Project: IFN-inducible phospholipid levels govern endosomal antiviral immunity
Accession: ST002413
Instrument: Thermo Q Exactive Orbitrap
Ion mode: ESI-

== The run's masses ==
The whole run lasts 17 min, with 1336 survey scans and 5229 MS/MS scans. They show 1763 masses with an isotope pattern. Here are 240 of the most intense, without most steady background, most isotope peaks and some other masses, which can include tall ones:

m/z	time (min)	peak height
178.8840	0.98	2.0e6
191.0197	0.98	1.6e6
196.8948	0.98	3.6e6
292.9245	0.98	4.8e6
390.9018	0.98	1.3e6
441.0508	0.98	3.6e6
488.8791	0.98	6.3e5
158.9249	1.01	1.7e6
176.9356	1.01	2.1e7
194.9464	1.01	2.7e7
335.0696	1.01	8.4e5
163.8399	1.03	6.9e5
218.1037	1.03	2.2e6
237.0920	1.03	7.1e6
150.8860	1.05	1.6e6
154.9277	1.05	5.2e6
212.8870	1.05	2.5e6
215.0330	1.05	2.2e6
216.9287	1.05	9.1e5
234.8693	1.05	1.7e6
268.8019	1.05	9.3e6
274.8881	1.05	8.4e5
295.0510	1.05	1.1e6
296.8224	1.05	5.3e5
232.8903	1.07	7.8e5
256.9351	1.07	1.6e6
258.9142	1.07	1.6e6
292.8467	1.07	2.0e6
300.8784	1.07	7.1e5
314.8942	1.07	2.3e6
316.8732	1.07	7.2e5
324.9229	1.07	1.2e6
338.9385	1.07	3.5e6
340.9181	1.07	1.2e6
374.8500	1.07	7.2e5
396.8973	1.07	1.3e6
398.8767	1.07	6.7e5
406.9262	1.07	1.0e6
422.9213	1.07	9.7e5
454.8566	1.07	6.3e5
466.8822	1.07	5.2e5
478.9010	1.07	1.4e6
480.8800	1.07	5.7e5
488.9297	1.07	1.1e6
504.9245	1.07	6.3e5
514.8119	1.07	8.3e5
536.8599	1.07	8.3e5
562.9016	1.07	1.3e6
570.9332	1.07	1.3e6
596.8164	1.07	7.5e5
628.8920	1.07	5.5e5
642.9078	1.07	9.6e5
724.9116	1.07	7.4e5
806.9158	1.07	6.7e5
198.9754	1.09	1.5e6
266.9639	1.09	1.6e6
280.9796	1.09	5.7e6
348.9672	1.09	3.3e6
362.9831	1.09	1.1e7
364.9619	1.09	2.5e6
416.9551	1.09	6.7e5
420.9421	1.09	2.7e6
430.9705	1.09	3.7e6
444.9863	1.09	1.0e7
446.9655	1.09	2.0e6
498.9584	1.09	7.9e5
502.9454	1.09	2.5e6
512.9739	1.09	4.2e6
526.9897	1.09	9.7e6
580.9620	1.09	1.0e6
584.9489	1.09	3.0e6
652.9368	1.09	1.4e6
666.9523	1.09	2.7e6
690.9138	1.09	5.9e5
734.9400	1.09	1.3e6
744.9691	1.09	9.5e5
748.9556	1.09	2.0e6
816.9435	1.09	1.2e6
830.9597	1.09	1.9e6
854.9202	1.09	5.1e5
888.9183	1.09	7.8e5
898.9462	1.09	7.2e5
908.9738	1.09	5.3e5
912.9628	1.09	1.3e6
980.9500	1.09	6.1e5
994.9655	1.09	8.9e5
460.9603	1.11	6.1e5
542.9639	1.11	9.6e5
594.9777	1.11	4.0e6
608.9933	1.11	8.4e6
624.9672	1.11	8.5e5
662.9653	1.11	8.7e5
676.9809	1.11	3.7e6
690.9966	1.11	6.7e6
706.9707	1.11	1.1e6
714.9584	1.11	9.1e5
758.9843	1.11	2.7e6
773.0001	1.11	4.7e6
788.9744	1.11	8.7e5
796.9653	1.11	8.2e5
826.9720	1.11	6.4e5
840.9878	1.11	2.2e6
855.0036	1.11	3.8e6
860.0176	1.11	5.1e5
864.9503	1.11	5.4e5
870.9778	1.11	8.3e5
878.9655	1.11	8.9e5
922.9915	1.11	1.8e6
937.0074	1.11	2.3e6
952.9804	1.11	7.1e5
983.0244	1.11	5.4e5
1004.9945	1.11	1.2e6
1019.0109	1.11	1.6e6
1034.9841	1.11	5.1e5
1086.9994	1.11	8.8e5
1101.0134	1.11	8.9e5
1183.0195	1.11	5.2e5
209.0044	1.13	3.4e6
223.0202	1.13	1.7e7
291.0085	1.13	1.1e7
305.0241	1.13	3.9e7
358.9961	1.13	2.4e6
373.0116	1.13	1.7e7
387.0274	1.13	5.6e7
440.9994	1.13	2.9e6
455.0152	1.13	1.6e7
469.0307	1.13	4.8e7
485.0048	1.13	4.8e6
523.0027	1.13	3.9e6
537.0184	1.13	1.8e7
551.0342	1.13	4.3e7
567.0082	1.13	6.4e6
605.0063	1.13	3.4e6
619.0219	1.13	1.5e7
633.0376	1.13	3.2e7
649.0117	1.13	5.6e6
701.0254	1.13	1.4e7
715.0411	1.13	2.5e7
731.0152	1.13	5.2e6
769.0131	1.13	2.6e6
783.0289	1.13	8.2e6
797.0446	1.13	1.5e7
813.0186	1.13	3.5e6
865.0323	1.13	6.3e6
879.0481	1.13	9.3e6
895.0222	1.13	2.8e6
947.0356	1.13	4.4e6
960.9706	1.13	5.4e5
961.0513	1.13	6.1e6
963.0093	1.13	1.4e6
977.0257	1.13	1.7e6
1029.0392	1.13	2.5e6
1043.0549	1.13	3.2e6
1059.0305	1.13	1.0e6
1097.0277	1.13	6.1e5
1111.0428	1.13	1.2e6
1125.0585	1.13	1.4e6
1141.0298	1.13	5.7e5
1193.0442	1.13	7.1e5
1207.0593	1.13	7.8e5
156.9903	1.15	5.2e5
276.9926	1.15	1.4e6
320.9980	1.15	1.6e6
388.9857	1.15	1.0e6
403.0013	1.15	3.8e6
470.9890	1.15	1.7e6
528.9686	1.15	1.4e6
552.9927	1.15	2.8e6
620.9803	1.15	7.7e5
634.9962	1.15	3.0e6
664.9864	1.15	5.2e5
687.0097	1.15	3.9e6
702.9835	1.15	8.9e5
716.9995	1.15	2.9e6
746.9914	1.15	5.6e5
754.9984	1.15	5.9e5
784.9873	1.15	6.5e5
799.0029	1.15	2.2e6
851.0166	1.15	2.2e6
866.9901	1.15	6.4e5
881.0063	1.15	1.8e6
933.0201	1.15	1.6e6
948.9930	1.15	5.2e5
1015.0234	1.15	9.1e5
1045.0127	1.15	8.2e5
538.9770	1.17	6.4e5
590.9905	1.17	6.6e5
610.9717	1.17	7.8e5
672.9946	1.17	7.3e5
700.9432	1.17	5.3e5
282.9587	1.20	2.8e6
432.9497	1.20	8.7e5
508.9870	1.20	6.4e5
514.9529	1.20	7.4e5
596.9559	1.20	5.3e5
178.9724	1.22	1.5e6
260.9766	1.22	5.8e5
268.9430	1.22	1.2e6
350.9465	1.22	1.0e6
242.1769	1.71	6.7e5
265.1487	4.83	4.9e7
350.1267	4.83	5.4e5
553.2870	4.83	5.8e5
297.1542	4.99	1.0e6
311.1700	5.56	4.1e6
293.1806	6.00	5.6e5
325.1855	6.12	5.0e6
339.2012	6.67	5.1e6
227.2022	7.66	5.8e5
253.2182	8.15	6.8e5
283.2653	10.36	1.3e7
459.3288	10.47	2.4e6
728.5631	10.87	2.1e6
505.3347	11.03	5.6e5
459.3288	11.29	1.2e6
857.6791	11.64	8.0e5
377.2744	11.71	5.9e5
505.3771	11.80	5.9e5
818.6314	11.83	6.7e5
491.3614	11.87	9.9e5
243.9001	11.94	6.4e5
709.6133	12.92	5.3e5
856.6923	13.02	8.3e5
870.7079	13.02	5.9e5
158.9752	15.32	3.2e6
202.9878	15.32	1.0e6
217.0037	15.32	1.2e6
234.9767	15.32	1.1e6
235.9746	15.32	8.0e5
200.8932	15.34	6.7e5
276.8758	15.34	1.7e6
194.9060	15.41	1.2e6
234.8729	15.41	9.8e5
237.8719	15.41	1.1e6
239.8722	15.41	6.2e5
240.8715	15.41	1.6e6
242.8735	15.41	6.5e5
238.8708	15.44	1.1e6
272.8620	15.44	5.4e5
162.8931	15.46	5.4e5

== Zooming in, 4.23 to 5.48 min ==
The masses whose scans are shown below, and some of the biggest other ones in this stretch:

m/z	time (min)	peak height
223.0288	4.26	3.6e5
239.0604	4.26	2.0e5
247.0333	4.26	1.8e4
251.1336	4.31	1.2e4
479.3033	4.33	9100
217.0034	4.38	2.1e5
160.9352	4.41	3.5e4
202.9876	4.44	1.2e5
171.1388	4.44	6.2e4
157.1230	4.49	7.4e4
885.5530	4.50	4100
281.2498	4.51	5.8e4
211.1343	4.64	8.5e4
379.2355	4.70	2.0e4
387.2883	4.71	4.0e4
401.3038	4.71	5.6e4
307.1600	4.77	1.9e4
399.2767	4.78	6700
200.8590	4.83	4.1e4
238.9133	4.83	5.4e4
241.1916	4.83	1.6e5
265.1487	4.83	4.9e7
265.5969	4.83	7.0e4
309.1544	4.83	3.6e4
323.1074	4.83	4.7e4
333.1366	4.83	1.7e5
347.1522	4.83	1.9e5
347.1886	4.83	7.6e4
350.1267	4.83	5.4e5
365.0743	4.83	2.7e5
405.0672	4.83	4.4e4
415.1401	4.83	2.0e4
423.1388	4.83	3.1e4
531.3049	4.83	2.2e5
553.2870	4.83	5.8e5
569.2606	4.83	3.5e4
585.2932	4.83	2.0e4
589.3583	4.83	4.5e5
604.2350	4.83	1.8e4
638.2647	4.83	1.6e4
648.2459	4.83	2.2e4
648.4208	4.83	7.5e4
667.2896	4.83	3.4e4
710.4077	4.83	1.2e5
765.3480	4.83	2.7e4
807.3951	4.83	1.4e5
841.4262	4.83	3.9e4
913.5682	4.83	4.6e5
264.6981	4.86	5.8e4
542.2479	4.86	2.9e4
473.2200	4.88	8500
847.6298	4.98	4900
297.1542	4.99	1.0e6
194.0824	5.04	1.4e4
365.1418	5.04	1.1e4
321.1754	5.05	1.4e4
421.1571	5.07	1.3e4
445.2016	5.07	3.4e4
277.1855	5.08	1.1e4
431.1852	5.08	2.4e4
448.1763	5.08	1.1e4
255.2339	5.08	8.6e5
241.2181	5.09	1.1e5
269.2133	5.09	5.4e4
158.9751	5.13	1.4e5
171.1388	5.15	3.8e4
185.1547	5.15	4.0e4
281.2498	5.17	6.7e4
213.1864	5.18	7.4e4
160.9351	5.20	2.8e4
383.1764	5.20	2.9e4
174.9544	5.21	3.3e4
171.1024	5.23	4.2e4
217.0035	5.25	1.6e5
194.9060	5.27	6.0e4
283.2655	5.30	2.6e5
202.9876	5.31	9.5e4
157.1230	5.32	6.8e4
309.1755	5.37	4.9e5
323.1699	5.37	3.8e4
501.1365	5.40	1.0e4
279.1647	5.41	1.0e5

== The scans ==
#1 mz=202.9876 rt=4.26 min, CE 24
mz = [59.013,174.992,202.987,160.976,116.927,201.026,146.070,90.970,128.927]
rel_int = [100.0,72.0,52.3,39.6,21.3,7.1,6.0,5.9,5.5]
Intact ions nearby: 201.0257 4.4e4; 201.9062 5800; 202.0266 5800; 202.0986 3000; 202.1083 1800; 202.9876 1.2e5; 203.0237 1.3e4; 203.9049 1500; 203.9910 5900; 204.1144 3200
Precursor loses CO to 174.992. Candidate ion formulas, none certain: C5H4N2O5P-, score 0.15.

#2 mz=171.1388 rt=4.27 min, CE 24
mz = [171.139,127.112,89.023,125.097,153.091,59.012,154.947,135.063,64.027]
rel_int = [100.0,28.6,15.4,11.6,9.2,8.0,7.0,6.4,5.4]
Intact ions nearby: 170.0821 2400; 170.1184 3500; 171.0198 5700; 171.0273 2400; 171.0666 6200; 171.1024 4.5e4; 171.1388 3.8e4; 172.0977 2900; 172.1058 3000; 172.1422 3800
Best ion formula, uncertain: C10H19O2-. The call may need more than this one scan. The spectrum may be mixed.

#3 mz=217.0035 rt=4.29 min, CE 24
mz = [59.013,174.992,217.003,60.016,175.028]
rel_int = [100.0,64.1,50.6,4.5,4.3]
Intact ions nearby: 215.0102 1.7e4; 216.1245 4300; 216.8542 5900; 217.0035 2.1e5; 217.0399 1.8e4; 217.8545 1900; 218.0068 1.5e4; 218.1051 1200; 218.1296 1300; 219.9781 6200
Precursor loses C2H2O to 174.992. Candidate ion formulas, none certain: C5H5N4O4S-, score 0.53; C4H11O6P2-, score 0.42. Top candidate: [M-H]- of C5H6N4O4S.

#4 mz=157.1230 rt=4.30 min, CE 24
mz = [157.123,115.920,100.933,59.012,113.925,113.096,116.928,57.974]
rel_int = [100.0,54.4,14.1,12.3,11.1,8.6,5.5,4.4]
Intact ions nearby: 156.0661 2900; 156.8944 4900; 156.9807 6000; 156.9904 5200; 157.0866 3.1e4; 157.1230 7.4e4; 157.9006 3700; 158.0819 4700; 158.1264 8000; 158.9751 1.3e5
Best ion formula, uncertain: C9H17O2-.

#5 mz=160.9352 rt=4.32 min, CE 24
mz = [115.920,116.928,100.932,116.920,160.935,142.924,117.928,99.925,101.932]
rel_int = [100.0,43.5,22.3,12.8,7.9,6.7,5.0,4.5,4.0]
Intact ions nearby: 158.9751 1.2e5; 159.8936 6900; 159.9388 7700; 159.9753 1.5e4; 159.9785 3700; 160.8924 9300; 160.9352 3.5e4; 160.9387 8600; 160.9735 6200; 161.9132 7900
Likely inorganic or metal-containing ion. Estimated probability 0.80.

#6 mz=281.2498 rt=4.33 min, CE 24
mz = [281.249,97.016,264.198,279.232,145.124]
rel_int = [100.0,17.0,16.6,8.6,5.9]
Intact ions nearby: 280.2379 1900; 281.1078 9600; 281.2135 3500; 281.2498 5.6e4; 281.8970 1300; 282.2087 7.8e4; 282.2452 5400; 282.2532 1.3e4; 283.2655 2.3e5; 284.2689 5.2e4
Best ion formula, uncertain: C18H33O2-. A better scan would help confirm this.

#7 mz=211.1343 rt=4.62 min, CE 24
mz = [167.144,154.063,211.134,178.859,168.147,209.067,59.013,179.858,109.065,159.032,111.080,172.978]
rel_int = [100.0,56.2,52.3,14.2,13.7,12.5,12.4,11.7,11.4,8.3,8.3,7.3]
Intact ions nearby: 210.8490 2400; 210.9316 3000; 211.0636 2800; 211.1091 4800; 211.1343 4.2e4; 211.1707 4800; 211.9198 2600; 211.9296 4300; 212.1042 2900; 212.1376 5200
Likely formula C12H20O3 ([M-H]-, ion C12H19O3-). Estimated probability 0.95.
Possible structures for C12H20O3 [M-H]- (probability):
- 2-tert-butyl-5,5-dimethyl-4-oxohex-2-enoic acid, CC(C)(C)C(=O)C=C(C(=O)O)C(C)(C)C, p=0.06
- 3,3-bis(2-methylpropyl)oxolane-2,5-dione, CC(C)CC1(CC(C)C)CC(=O)OC1=O, p=0.06
- 3,5-ditert-butyl-5-hydroxyfuran-2-one, CC(C)(C)C1=CC(O)(C(C)(C)C)OC1=O, p=0.06
- 3,4-ditert-butyloxolane-2,5-dione, CC(C)(C)C1C(=O)OC(=O)C1C(C)(C)C, p=0.03
- something else, p=0.79
Peak formulas, by exact mass:
- 211.134 = C12H19O3- precursor
- 167.144 = C11H19O- (CO2 lost)
- 111.080 = C7H11O- (C5H8O2 lost)
- 59.013 = C2H3O2- (C10H16O lost)

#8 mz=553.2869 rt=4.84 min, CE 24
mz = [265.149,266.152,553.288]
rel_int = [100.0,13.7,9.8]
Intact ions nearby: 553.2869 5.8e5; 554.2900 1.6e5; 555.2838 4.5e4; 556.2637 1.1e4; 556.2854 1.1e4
Composition C24H50NaO8S2-; not identified further. Another ion of the same compound would help confirm this. Estimated probability 0.97.
Peak formulas, by exact mass:
- 553.288 = C24H50NaO8S2- precursor
- 265.149 = C12H25O4S-

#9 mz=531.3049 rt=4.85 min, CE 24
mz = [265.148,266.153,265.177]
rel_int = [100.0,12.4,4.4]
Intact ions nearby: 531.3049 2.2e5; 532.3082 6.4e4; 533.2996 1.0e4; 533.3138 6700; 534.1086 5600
Composition C24H51O8S2-; not identified further. Estimated probability 0.99. Likely class: Organic sulfuric acids and derivatives.
Peak formulas, by exact mass:
- 265.148 = C12H25O4S-

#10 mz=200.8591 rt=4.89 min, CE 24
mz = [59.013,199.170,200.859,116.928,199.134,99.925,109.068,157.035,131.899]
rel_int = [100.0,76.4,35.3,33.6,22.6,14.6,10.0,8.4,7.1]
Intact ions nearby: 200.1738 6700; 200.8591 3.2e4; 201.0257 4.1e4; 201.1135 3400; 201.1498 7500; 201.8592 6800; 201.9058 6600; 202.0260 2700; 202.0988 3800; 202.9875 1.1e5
No confident match or formula. The spectrum may be mixed.

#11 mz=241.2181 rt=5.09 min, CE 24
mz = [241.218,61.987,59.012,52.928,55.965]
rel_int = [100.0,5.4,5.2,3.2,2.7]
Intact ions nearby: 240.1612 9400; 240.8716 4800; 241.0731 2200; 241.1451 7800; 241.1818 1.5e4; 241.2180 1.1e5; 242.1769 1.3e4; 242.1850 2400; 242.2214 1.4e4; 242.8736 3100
Best ion formula, uncertain: C15H29O2-. A better scan would help confirm this.

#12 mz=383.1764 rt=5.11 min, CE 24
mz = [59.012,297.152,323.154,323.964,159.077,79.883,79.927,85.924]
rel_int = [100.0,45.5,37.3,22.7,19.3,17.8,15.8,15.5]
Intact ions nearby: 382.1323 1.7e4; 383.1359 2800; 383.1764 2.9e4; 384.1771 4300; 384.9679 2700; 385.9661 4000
Precursor loses C2H4O2 to 323.154.

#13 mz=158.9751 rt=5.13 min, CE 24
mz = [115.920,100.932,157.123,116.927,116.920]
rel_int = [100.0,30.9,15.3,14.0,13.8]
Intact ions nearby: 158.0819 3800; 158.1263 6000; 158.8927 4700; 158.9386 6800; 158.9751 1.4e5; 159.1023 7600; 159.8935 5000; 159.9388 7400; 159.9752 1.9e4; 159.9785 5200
Likely inorganic or metal-containing ion. Estimated probability 0.80.

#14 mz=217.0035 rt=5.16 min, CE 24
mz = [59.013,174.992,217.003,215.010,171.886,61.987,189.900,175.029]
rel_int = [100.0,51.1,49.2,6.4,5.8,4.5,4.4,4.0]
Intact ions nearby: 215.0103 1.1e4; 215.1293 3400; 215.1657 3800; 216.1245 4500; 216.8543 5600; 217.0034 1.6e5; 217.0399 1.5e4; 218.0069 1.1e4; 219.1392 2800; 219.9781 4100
Precursor loses C2H2O to 174.992. Candidate ion formulas, none certain: C5H5N4O4S-, score 0.85. Top candidate: [M-H]- of C5H6N4O4S.

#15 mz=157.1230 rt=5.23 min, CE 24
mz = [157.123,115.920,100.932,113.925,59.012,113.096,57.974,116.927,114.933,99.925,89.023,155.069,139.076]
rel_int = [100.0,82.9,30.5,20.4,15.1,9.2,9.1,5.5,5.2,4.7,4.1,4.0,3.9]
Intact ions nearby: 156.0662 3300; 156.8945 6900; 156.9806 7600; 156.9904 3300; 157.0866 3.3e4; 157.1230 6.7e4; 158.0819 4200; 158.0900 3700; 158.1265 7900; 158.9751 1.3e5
Best ion formula, uncertain: C9H17O2-.

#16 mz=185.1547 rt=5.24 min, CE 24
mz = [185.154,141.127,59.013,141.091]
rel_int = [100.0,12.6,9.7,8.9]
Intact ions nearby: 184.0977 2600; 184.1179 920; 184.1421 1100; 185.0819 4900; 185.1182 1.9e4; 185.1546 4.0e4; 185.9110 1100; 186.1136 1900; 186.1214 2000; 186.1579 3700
Best ion formula, uncertain: C11H21O2-. Estimated probability 0.70.
Peak formulas, by exact mass:
- 185.154 = C11H21O2- precursor
- 141.127 = C9H17O- (C2H4O lost)
- 141.091 = C8H13O2- (C3H8 lost)
- 59.013 = C2H3O2- (C9H18 lost)

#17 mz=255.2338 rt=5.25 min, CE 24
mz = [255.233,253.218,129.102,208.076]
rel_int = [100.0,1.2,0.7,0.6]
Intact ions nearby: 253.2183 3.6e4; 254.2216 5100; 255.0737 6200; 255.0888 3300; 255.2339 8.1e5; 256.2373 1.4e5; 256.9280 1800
Best ion formula, uncertain: C16H31O2-.

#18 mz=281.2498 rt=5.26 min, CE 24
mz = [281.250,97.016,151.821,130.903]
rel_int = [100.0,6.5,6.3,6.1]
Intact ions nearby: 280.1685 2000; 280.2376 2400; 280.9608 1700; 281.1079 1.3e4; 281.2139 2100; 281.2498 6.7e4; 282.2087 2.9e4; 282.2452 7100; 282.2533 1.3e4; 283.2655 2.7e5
Best ion formula, uncertain: C18H33O2-. A better scan would help confirm this.

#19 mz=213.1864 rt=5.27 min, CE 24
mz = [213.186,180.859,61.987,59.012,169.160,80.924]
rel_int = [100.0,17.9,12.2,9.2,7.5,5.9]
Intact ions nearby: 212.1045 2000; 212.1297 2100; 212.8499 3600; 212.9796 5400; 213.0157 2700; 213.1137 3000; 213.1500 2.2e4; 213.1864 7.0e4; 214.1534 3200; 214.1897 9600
Best ion formula, uncertain: C13H25O2-.

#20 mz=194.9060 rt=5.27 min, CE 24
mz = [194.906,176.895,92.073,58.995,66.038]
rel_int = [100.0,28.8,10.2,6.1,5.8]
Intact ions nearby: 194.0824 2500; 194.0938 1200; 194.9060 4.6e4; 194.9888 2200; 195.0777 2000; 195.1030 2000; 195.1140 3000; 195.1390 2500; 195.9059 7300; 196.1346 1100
Likely inorganic or metal-containing ion. A better scan would help confirm this. Estimated probability 0.78.

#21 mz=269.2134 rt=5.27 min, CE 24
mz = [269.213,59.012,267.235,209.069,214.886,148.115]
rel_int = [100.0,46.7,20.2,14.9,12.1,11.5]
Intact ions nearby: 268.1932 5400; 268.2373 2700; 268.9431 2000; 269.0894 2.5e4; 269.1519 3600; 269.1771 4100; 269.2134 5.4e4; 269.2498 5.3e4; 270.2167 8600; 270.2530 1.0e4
Best ion formula, uncertain: C16H29O3-. A better scan would help confirm this. The spectrum may be mixed.

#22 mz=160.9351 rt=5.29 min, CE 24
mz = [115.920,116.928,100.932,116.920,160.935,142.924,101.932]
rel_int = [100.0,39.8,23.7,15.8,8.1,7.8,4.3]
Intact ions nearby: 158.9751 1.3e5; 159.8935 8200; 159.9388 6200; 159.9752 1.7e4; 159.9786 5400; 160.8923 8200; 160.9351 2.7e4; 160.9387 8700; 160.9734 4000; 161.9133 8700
Likely inorganic or metal-containing ion. Estimated probability 0.80. The spectrum may be mixed.

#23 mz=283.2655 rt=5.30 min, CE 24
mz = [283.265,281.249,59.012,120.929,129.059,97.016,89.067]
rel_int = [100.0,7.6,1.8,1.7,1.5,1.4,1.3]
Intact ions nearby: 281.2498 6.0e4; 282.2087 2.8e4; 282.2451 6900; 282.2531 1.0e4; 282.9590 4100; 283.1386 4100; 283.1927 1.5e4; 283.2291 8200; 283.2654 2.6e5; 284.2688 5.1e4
Likely formula C18H36O2 ([M-H]-, ion C18H35O2-).

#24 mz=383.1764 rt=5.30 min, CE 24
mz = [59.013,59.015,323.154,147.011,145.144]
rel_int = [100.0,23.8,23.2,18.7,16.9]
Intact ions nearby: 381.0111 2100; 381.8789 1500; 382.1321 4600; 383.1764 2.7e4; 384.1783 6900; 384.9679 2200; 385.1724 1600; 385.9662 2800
Precursor loses C2H4O2 to 323.154. Candidate ion formulas, none certain: C17H27N4O4S-, score 0.10.

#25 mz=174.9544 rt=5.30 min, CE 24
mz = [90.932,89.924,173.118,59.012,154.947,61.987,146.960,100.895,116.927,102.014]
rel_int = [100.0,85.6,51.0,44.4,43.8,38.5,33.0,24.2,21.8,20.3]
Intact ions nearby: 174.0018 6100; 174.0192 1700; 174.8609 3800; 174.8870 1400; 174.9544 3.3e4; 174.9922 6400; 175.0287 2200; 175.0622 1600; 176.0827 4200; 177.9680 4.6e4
Likely inorganic or metal-containing ion. Estimated probability 0.80.

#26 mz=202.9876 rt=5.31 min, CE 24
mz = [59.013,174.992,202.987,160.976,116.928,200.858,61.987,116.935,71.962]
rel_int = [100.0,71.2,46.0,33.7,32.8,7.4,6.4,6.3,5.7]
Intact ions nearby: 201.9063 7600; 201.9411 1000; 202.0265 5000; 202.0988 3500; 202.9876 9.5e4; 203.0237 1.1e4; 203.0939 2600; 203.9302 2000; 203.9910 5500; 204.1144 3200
Precursor loses CO to 174.992, C2H2O to 160.976. Candidate ion formulas, none certain: C5H4N2O5P-, score 0.11.

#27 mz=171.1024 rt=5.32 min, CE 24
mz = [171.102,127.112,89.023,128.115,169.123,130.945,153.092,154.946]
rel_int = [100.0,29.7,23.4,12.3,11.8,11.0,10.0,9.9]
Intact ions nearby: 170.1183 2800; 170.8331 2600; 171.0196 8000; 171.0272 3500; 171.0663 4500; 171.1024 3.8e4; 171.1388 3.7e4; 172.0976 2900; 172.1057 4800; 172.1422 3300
Best ion formula, uncertain: C9H15O3-. A better scan would help confirm this. The spectrum may be mixed.

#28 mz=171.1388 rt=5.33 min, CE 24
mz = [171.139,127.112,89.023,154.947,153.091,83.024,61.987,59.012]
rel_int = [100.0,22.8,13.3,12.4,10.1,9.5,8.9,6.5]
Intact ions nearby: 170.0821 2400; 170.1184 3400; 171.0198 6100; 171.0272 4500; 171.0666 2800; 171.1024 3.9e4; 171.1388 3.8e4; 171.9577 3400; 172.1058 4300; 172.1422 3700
Best ion formula, uncertain: C10H19O2-. A better scan would help confirm this. The spectrum may be mixed.

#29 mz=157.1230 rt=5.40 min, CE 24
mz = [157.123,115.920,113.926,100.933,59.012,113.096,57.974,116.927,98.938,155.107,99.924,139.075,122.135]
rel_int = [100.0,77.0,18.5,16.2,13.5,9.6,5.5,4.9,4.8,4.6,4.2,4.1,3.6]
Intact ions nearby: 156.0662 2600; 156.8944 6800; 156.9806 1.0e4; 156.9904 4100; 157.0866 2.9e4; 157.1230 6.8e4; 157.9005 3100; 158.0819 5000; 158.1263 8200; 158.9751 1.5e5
Best ion formula, uncertain: C9H17O2-.

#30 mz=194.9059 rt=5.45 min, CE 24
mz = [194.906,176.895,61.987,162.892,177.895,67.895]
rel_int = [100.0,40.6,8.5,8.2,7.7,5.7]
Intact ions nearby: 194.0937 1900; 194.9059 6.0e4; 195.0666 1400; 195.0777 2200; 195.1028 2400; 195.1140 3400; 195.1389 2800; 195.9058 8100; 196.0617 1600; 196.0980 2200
Likely inorganic or metal-containing ion. Estimated probability 0.65.

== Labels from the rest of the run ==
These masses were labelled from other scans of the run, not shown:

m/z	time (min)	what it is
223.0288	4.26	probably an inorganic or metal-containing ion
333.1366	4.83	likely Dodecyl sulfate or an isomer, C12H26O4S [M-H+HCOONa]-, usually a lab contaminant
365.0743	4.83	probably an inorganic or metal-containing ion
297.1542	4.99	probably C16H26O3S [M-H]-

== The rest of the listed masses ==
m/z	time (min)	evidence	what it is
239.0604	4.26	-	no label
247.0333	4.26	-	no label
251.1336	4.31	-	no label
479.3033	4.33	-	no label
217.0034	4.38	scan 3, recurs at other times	no label (perhaps background, or a peak's tail)
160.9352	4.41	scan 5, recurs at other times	probably an inorganic or metal-containing ion (perhaps background, or a peak's tail)
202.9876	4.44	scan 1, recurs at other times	no label (perhaps background, or a peak's tail)
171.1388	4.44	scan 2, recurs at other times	tentatively C10H19O2- (the spectrum may be mixed) (perhaps background, or a peak's tail)
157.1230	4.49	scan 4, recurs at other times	tentatively C9H17O2- (perhaps background, or a peak's tail)
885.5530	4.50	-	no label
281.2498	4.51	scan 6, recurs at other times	tentatively C18H33O2- (perhaps background, or a peak's tail)
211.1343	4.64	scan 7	probably C12H20O3 [M-H]-
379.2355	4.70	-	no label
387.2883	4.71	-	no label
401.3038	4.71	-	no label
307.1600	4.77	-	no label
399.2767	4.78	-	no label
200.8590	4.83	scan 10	no label
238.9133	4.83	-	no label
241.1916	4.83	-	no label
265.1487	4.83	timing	probably [M-H]- of the molecule that gives 333.1366 (likely Dodecyl sulfate or an isomer), usually a lab contaminant
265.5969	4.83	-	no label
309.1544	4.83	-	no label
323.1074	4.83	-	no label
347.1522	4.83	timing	probably [M-H+CH3COONa]- of the molecule that gives 333.1366 (likely Dodecyl sulfate or an isomer), usually a lab contaminant
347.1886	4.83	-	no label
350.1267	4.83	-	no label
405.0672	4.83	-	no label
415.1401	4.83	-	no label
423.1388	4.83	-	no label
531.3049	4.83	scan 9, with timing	probably [2M-H]- of the molecule that gives 333.1366 (likely Dodecyl sulfate or an isomer), usually a lab contaminant
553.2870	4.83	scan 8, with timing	probably [2M+Na-2H]- of the molecule that gives 333.1366 (likely Dodecyl sulfate or an isomer), usually a lab contaminant
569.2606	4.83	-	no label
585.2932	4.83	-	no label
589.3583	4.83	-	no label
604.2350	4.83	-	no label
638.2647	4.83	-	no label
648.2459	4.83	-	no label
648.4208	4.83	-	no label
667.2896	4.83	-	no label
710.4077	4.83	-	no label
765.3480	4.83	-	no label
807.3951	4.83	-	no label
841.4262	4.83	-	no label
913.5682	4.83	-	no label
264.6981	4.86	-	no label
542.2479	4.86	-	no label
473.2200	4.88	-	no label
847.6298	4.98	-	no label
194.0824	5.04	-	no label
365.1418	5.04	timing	probably [M-H+HCOONa]- of the molecule that gives 297.1542 (C16H26O3S)
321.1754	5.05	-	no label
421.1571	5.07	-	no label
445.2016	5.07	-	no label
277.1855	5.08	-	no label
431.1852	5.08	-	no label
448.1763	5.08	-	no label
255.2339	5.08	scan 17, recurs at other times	tentatively C16H31O2- (perhaps background, or a peak's tail)
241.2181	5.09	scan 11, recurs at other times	tentatively C15H29O2- (perhaps background, or a peak's tail)
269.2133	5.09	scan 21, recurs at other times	tentatively C16H29O3- (the spectrum may be mixed) (perhaps background, or a peak's tail)
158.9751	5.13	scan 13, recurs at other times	probably an inorganic or metal-containing ion (perhaps background, or a peak's tail)
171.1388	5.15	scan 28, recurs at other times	tentatively C10H19O2- (the spectrum may be mixed) (perhaps background, or a peak's tail)
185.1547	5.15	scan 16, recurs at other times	tentatively C11H21O2- (perhaps background, or a peak's tail)
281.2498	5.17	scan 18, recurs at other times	tentatively C18H33O2- (perhaps background, or a peak's tail)
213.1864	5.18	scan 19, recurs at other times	tentatively C13H25O2- (perhaps background, or a peak's tail)
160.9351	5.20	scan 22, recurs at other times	probably an inorganic or metal-containing ion (perhaps background, or a peak's tail)
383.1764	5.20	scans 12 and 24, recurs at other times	no label (perhaps background, or a peak's tail)
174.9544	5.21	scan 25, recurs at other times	probably an inorganic or metal-containing ion (perhaps background, or a peak's tail)
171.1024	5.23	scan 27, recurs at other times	tentatively C9H15O3- (the spectrum may be mixed) (perhaps background, or a peak's tail)
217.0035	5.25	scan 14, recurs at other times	no label (perhaps background, or a peak's tail)
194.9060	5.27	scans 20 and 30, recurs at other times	probably an inorganic or metal-containing ion (perhaps background, or a peak's tail)
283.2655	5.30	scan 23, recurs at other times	probably C18H36O2 [M-H]- (perhaps background, or a peak's tail)
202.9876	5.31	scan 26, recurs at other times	no label (perhaps background, or a peak's tail)
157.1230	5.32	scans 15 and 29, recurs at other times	tentatively C9H17O2- (perhaps background, or a peak's tail)
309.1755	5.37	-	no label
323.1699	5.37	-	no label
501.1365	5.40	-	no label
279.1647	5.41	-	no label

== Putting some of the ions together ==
- At 4.83 min, 5 masses probably come from one molecule, likely Dodecyl sulfate or an isomer (C12H26O4S), usually a lab contaminant: 333.1366 [M-H+HCOONa]-, 265.1487 [M-H]-, 347.1522 [M-H+CH3COONa]-, 531.3049 [2M-H]- and 553.2870 [2M+Na-2H]-.
- At 4.99 min, 2 masses probably come from one molecule, C16H26O3S: 297.1542 [M-H]- and 365.1418 [M-H+HCOONa]-.